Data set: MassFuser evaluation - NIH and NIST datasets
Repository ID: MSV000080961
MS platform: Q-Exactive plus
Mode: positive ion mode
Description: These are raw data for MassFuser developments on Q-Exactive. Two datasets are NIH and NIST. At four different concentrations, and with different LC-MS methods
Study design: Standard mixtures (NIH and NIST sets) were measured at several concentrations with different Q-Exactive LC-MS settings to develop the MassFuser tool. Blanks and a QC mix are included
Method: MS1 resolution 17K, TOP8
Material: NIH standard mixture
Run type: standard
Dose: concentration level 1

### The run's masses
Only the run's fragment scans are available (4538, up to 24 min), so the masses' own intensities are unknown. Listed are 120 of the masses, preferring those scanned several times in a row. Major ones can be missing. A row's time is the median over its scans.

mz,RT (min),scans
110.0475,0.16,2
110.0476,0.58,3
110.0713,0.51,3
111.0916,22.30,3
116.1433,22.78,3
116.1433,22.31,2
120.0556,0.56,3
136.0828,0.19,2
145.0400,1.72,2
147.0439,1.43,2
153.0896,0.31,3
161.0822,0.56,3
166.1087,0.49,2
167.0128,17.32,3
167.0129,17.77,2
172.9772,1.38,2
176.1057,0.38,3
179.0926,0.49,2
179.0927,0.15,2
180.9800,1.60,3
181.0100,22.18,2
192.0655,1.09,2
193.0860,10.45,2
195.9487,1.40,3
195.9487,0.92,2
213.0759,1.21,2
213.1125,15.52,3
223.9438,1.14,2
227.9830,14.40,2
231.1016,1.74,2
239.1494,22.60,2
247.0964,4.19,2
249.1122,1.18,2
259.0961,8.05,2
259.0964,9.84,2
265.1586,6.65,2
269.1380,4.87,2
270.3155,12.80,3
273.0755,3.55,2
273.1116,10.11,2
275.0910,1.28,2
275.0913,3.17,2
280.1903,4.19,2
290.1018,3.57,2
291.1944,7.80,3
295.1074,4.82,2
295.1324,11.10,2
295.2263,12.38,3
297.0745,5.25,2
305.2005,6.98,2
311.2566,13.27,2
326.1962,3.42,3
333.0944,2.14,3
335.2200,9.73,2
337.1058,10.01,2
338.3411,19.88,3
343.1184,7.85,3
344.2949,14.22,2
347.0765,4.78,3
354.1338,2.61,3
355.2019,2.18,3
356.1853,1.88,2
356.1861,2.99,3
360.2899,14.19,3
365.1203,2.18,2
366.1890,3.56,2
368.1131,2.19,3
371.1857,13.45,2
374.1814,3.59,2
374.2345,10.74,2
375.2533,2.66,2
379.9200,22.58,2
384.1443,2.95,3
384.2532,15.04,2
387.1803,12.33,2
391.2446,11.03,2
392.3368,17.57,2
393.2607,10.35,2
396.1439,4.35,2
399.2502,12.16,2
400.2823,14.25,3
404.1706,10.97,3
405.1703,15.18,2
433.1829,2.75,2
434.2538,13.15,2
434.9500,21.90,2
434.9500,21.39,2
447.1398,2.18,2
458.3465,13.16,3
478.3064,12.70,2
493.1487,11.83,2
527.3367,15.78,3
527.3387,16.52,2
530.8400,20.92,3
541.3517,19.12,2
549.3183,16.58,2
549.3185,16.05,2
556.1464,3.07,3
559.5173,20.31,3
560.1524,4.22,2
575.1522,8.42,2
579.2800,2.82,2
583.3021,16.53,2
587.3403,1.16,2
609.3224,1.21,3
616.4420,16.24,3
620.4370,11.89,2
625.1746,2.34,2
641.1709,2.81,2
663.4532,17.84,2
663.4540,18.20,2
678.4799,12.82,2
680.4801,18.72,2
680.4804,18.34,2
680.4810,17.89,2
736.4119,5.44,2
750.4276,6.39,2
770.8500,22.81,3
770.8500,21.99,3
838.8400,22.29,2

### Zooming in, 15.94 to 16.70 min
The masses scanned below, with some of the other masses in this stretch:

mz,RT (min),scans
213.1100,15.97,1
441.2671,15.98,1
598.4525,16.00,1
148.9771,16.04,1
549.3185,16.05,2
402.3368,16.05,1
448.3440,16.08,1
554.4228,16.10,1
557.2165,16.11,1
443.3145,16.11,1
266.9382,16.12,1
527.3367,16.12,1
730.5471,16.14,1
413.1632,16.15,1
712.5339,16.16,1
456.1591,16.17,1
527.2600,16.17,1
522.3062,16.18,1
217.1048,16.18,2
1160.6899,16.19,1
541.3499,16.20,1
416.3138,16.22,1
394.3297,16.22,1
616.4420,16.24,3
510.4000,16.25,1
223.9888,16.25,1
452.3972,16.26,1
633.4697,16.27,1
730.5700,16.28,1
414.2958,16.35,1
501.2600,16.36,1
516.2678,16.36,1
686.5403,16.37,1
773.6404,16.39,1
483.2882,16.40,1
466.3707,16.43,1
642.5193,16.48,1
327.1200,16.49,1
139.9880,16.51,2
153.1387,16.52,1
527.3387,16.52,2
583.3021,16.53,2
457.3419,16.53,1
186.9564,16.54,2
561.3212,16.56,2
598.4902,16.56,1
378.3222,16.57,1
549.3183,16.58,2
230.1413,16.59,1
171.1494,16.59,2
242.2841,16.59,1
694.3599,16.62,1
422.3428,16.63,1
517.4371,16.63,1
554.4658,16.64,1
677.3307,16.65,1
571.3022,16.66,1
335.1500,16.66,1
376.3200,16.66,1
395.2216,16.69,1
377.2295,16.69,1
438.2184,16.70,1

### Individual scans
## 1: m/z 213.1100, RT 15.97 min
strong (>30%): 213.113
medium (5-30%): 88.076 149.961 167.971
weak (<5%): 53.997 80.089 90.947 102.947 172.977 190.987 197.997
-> Reads as inorganic or metal-containing ion.

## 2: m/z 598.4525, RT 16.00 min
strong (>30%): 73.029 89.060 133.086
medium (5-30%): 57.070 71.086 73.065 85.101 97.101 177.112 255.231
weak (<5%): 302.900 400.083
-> Ion formula probably C30H64NO10+.
Possible structures for C30H60O10 [M+NH4]+ (probability):
  0.16 CCCCCCCCCCCCCC(=O)OCCOCCOCCOCCOCCOCCOCCOCCO
  0.03 CCCCCCCCCCCCOCCOCCOCCOCCOCCOCCOCCOCCOC(C)=O
  0.81 none of these
Assigned peaks:
  57.070: C4H9+
  71.086: C5H11+
  73.029: C3H5O2+
  73.065: C4H9O+
  85.101: C6H13+
  89.060: C4H9O2+
  97.101: C7H13+
  133.086: C6H13O3+
  177.112: C8H17O4+
  255.231: C16H31O2+

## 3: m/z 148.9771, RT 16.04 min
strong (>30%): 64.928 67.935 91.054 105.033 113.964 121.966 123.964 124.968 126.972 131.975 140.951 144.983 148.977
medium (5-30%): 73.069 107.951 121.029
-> Reads as inorganic or metal-containing ion.

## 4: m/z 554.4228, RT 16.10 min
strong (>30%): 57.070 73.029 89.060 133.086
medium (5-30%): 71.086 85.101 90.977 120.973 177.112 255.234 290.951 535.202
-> Low-mass fragments fit 133.086 C6H13O3+, 89.060 C4H9O2+, 85.101 C6H13+, 73.029 C3H5O2+, 71.086 C5H11+, 57.070 C4H9+. Commonly read as 133.086 (polyethylene glycol unit), 89.060 (polyethylene glycol unit), though other structures fit. No formula scored well. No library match.

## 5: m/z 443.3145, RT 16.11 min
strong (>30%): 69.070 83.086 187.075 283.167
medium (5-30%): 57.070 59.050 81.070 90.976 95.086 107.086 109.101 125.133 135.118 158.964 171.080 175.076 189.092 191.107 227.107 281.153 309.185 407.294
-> Ion C28H43O4+, likely [M+H]+ of C28H42O4; structure open.
Assigned peaks:
  57.070: C4H9+
  59.050: C3H7O+
  69.070: C5H9+
  81.070: C6H9+
  83.086: C6H11+
  95.086: C7H11+
  107.086: C8H11+
  109.101: C8H13+
  125.133: C9H17+
  135.118: C10H15+
  171.080: C12H11O+
  175.076: C11H11O2+
  187.075: C12H11O2+
  189.092: C12H13O2+
  191.107: C12H15O2+
  227.107: C15H15O2+
  407.294: C28H39O2+ loss of 2 H2O

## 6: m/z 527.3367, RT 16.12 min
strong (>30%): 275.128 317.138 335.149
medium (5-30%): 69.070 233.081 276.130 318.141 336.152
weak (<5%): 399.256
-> [M+H]+ of C32H46O6; a weak lead is C=C(C)C(CC=C(C)C)CC1(CC=C(C)C)C(=O)C2=C(OC(C)C(C)C2=O)C(C(CCC)CC(=O)O)=C1O or something close to it.
Possible structures for C32H46O6 [M+H]+ (probability):
  0.43 C=C(C)C(CC=C(C)C)CC1(CC=C(C)C)C(=O)C2=C(OC(C)C(C)C2=O)C(C(CCC)CC(=O)O)=C1O
  0.14 Inophylloidic acid, C=C(C)CCC1(CC2CC(C(=C)C)C2(C)C)C(=O)C(C(CCC)CC(=O)O)=C2OC(C)C(C)C(=O)C2=C1O
  0.12 C=C(C)CCC(CC1(CC=C(C)C)C(=O)C(C(CCC)CC(=O)O)=C(O)C2=C1OC(C)C(C)C2=O)C(=C)C
  0.31 none of these
Assigned peaks:
  69.070: C5H9+
  233.081: C13H13O4+
  275.128: C16H19O4+
  317.138: C18H21O5+
  335.149: C18H23O6+

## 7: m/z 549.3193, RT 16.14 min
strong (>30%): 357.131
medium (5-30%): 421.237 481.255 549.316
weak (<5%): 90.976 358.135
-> Appears at about the same time as scan 6, and the two masses fit one molecule, C32H46O6, as [M+H]+ there and [M+Na]+ here. That would make the ion C32H46NaO6+.
Assigned peaks:
  357.131: C18H22NaO6+
  421.237: C27H33O4+
  481.255: C27H38NaO6+ loss of C5H8
  549.316: C32H46NaO6+ (precursor)

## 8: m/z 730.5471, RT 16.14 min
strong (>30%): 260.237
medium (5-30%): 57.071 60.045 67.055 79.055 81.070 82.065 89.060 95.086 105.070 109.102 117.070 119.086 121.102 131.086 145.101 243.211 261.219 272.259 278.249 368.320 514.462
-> Ion formula probably C40H76NO10+. This ion alone may not settle the call.
Assigned peaks:
  57.071: C4H9+
  60.045: C2H6NO+
  67.055: C5H7+
  79.055: C6H7+
  81.070: C6H9+
  82.065: C5H8N+
  95.086: C7H11+
  105.070: C8H9+
  109.102: C8H13+
  117.070: C9H9+
  119.086: C9H11+
  121.102: C9H13+
  131.086: C10H11+
  145.101: C11H13+
  243.211: C18H27+
  260.237: C18H30N+
  272.259: C16H34NO2+
  278.249: C18H32NO+

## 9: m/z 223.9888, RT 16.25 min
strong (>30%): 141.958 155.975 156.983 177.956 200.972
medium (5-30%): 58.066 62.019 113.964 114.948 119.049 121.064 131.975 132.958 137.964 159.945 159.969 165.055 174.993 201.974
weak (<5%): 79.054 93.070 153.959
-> Reads as inorganic or metal-containing ion.

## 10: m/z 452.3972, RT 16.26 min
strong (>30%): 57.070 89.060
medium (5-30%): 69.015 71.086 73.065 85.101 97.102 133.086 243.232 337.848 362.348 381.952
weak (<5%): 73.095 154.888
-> [M+NH4]+ of C24H50O6; a weak lead is CCCCCCCCCCCCCCOCCOCCOCCOCCOCCO or something close to it.
Assigned peaks:
  57.070: C4H9+
  71.086: C5H11+
  73.065: C4H9O+
  85.101: C6H13+
  97.102: C7H13+
  243.232: C15H31O2+

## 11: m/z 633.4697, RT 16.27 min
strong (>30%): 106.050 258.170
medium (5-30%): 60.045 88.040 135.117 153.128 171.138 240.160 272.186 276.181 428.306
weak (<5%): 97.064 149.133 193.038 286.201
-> Ion formula probably C33H65N2O9+. This ion alone may not settle the call.
Assigned peaks:
  60.045: C2H6NO+
  88.040: C3H6NO2+
  97.064: C6H9O+
  106.050: C3H8NO3+
  135.117: C10H15+
  149.133: C11H17+
  153.128: C10H17O+
  171.138: C10H19O2+
  240.160: C13H22NO3+
  258.170: C13H24NO4+
  272.186: C14H26NO4+
  276.181: C13H26NO5+
  286.201: C15H28NO4+

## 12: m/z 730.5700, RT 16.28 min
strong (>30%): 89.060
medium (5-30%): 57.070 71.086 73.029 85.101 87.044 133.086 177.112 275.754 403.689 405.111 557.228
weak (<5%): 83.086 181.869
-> [M+NH4]+ of C37H76O12; a weak lead is CCCCCCCCCCCCCCCOCCOCCOCCOCCOCCOCCOCCOCCOCCOCCOCCO or something close to it. Class: Organooxygen compounds.
Assigned peaks:
  57.070: C4H9+
  71.086: C5H11+
  73.029: C3H5O2+
  83.086: C6H11+
  85.101: C6H13+
  87.044: C4H7O2+
  89.060: C4H9O2+
  133.086: C6H13O3+
  177.112: C8H17O4+

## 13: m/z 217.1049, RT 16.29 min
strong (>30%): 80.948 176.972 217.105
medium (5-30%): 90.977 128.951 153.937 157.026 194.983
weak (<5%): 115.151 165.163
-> Reads as inorganic or metal-containing ion.

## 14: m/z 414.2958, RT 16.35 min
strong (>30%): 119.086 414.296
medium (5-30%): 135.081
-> Ion formula probably C24H41NNaO3+. This ion alone may not settle the call.
Assigned peaks:
  119.086: C9H11+
  135.081: C9H11O+
  414.296: C24H41NNaO3+ (precursor)

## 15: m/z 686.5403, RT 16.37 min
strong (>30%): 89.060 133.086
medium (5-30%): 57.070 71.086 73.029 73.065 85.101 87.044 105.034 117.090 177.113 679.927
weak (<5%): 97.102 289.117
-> [M+NH4]+ of C35H72O11; a weak lead is CCCCCCCCCCCCCCCOCCOCCOCCOCCOCCOCCOCCOCCOCCOCCO or something close to it.
Assigned peaks:
  57.070: C4H9+
  71.086: C5H11+
  73.029: C3H5O2+
  73.065: C4H9O+
  85.101: C6H13+
  87.044: C4H7O2+
  89.060: C4H9O2+
  97.102: C7H13+
  105.034: C7H5O+
  117.090: C6H13O2+
  133.086: C6H13O3+
  177.113: C8H17O4+

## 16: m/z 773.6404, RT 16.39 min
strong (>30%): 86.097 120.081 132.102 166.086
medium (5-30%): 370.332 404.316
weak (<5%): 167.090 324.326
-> Low-mass fragments fit 132.102 C6H14NO2+, 120.081 C8H10N+, 86.097 C5H12N+. Commonly read as 120.081 (phenylalanine immonium), 86.097 (leucine or isoleucine immonium), though other structures fit. No formula scored well. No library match.

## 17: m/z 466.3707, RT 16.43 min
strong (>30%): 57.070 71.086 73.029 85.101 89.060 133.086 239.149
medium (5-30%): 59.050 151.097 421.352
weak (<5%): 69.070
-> Low-mass fragments fit 133.086 C6H13O3+, 89.060 C4H9O2+, 85.101 C6H13+, 73.029 C3H5O2+, 71.086 C5H11+, 59.050 C3H7O+, 57.070 C4H9+. Commonly read as 133.086 (polyethylene glycol unit), 89.060 (polyethylene glycol unit), though other structures fit. No formula scored well. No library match.

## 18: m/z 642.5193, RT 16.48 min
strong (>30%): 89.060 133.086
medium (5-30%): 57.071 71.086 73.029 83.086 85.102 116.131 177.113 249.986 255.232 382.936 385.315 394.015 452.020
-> [M+NH4]+ of C33H68O10; a weak lead is CCCCCCCCCCCCCCCOCCOCCOCCOCCOCCOCCOCCOCCOCCO or something close to it.
Assigned peaks:
  57.071: C4H9+
  71.086: C5H11+
  73.029: C3H5O2+
  83.086: C6H11+
  85.102: C6H13+
  89.060: C4H9O2+
  133.086: C6H13O3+
  177.113: C8H17O4+
  255.232: C16H31O2+

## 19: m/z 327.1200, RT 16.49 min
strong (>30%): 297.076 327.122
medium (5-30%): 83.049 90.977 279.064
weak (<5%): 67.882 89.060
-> Low-mass fragments fit 89.060 C4H9O2+, 83.049 C5H7O+. No formula scored well. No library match.

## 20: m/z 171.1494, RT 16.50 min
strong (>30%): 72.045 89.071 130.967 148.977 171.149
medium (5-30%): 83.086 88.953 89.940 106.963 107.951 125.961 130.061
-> Ion formula probably C9H19N2O+. Much of the strong signal is not assigned to this ion.

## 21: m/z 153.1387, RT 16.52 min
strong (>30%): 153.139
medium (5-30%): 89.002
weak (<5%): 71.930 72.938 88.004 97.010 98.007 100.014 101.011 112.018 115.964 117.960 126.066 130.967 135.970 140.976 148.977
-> Ion formula probably C9H17N2+. This ion alone may not settle the call.

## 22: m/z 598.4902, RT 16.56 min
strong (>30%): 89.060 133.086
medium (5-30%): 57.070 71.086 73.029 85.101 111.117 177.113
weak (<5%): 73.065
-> [M+NH4]+ of C31H64O9; a weak lead is CCCCCCCCCCCCCCCOCCOCCOCCOCCOCCOCCOCCOCCO or something close to it.
Assigned peaks:
  57.070: C4H9+
  71.086: C5H11+
  73.029: C3H5O2+
  73.065: C4H9O+
  85.101: C6H13+
  111.117: C8H15+

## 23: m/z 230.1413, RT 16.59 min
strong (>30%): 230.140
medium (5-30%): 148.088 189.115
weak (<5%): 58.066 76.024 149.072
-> The ion is C12H16N5+. A better scan would help confirm this.
Assigned peaks:
  58.066: C3H8N+
  148.088: C8H10N3+ loss of C4H6N2
  189.115: C10H13N4+ loss of C2H3N
  230.140: C12H16N5+ (precursor)

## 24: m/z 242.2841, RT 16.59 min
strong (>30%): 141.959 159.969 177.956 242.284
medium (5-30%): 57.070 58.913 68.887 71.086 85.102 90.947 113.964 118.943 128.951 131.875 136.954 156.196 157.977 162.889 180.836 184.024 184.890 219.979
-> Ion formula probably C16H36N+. Much of the strong signal is not assigned to this ion.

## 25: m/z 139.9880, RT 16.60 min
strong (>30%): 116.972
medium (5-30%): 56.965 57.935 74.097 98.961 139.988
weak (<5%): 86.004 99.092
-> Reads as inorganic or metal-containing ion. A better scan would help confirm this.

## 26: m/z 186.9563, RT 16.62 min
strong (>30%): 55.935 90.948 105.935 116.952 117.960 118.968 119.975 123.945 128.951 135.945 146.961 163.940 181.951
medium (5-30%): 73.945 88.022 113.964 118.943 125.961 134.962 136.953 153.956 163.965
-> Reads as inorganic or metal-containing ion.

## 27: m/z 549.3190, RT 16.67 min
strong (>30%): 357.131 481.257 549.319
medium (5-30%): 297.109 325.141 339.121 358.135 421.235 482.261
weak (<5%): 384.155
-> [M+Na]+ of C32H46O6; a weak lead is C=C(C)C(CC=C(C)C)CC1(CC=C(C)C)C(=O)C2=C(OC(C)C(C)C2=O)C(C(CCC)CC(=O)O)=C1O or something close to it.
Possible structures for C32H46O6 [M+Na]+ (probability):
  0.12 C=C(C)C(CC=C(C)C)CC1(CC=C(C)C)C(=O)C2=C(OC(C)C(C)C2=O)C(C(CCC)CC(=O)O)=C1O
  0.12 C=C(C)CCC1(CC2CC(C(=C)C)C2(C)C)C(=O)C2=C(OC(C)C(C)C2=O)C(C(CCC)CC(=O)O)=C1O
  0.07 C=C(C)C1C(CC2(CC=C(C)C)C(=O)C(C(CCC)CC(=O)O)=C3OC(C)(C)CC(=O)C3=C2O)CC1(C)C
  0.06 C=C(C)CCC(CC1(CC=C(C)C)C(=O)C(C(CCC)CC(=O)O)=C(O)C2=C1OC(C)C(C)C2=O)C(=C)C
  0.63 none of these
Assigned peaks:
  297.109: C16H18NaO4+
  325.141: C18H22NaO4+
  357.131: C18H22NaO6+
  421.235: C25H34NaO4+
  481.257: C27H38NaO6+ loss of C5H8
  549.319: C32H46NaO6+ (precursor)

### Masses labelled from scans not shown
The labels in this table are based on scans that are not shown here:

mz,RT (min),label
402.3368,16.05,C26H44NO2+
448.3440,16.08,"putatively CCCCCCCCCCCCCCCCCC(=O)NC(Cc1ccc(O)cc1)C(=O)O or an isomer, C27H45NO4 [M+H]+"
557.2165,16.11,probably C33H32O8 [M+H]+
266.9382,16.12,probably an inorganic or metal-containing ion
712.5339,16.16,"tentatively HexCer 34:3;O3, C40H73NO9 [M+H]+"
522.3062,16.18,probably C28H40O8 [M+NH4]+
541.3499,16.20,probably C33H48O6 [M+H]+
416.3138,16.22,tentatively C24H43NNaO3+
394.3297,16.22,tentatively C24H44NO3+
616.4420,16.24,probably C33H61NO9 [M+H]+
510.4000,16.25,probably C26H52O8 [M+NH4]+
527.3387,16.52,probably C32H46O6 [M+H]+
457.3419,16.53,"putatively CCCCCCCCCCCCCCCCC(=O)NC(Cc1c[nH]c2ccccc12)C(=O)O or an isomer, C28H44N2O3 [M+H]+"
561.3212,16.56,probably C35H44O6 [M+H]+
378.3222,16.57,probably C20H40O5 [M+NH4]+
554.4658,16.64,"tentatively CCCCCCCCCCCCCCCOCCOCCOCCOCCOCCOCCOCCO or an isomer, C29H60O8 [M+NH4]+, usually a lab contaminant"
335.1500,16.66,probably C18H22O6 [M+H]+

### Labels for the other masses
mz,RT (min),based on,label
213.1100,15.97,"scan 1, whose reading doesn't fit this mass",unassigned
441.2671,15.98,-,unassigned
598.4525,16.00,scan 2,tentatively C30H64NO10+
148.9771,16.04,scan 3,probably an inorganic or metal-containing ion
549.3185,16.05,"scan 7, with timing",probably [M+Na]+ of the molecule that gives 527.3367 (C32H46O6)
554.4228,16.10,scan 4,unassigned
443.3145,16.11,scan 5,probably C28H42O4 [M+H]+
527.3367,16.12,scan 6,"tentatively C=C(C)C(CC=C(C)C)CC1(CC=C(C)C)C(=O)C2=C(OC(C)C(C)C2=O)C(C(CCC)CC(=O)O)=C1O or an isomer, C32H46O6 [M+H]+"
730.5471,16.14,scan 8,tentatively C40H76NO10+
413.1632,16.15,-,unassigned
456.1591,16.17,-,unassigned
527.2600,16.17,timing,probably [M+Na]+ of the molecule that gives 522.3062 (C28H40O8)
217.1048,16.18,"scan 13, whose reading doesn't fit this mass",unassigned
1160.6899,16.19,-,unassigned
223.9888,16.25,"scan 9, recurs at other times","probably an inorganic or metal-containing ion (perhaps background, or a peak's tail)"
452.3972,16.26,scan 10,"tentatively CCCCCCCCCCCCCCOCCOCCOCCOCCOCCO or an isomer, C24H50O6 [M+NH4]+, usually a lab contaminant"
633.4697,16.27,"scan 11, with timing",probably [M+NH4]+ of the molecule that gives 616.4420 (C33H61NO9)
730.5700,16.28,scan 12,"tentatively CCCCCCCCCCCCCCCOCCOCCOCCOCCOCCOCCOCCOCCOCCOCCOCCO or an isomer, C37H76O12 [M+NH4]+, usually a lab contaminant"
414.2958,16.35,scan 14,tentatively C24H41NNaO3+
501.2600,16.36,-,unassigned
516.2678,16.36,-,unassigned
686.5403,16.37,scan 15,"tentatively CCCCCCCCCCCCCCCOCCOCCOCCOCCOCCOCCOCCOCCOCCOCCO or an isomer, C35H72O11 [M+NH4]+, usually a lab contaminant"
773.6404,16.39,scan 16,unassigned
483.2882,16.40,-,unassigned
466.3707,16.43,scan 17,unassigned
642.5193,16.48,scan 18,"tentatively CCCCCCCCCCCCCCCOCCOCCOCCOCCOCCOCCOCCOCCOCCO or an isomer, C33H68O10 [M+NH4]+, usually a lab contaminant"
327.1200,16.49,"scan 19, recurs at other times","unassigned (perhaps background, or a peak's tail)"
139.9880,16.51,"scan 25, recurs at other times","probably an inorganic or metal-containing ion (perhaps background, or a peak's tail)"
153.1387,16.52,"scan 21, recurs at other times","tentatively C9H17N2+ (perhaps background, or a peak's tail)"
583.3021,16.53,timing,probably [M+Na]+ of the molecule that gives 561.3212 (C35H44O6)
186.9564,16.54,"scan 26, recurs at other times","probably an inorganic or metal-containing ion (perhaps background, or a peak's tail)"
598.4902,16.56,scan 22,"tentatively CCCCCCCCCCCCCCCOCCOCCOCCOCCOCCOCCOCCOCCO or an isomer, C31H64O9 [M+NH4]+, usually a lab contaminant"
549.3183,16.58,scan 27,"tentatively C=C(C)C(CC=C(C)C)CC1(CC=C(C)C)C(=O)C2=C(OC(C)C(C)C2=O)C(C(CCC)CC(=O)O)=C1O or an isomer, C32H46O6 [M+Na]+"
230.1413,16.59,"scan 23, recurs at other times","probably C12H16N5+ (perhaps background, or a peak's tail)"
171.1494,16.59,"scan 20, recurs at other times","tentatively C9H19N2O+ (the spectrum may be mixed) (perhaps background, or a peak's tail)"
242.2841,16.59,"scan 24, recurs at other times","tentatively C16H36N+ (the spectrum may be mixed) (perhaps background, or a peak's tail)"
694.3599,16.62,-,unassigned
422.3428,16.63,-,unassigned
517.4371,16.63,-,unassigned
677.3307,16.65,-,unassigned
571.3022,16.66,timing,probably [M+2Na-H]+ of the molecule that gives 549.3183 (C32H46O6)
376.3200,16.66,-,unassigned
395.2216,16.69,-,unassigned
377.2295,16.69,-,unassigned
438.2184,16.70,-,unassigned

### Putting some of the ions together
- At 16.12 min, 2 masses probably come from one molecule, tentatively C=C(C)C(CC=C(C)C)CC1(CC=C(C)C)C(=O)C2=C(OC(C)C(C)C2=O)C(C(CCC)CC(=O)O)=C1O or an isomer (C32H46O6): 527.3367 [M+H]+ and 549.3185 [M+Na]+.
- At 16.18 min, 2 masses probably come from one molecule, C28H40O8: 522.3062 [M+NH4]+ and 527.2600 [M+Na]+.
- At 16.24 min, 2 masses probably come from one molecule, C33H61NO9: 616.4420 [M+H]+ and 633.4697 [M+NH4]+.
- At 16.56 min, 2 masses probably come from one molecule, C35H44O6: 561.3212 [M+H]+ and 583.3021 [M+Na]+.
- At 16.58 min, 2 masses probably come from one molecule, tentatively C=C(C)C(CC=C(C)C)CC1(CC=C(C)C)C(=O)C2=C(OC(C)C(C)C2=O)C(C(CCC)CC(=O)O)=C1O or an isomer (C32H46O6): 549.3183 [M+Na]+ and 571.3022 [M+2Na-H]+.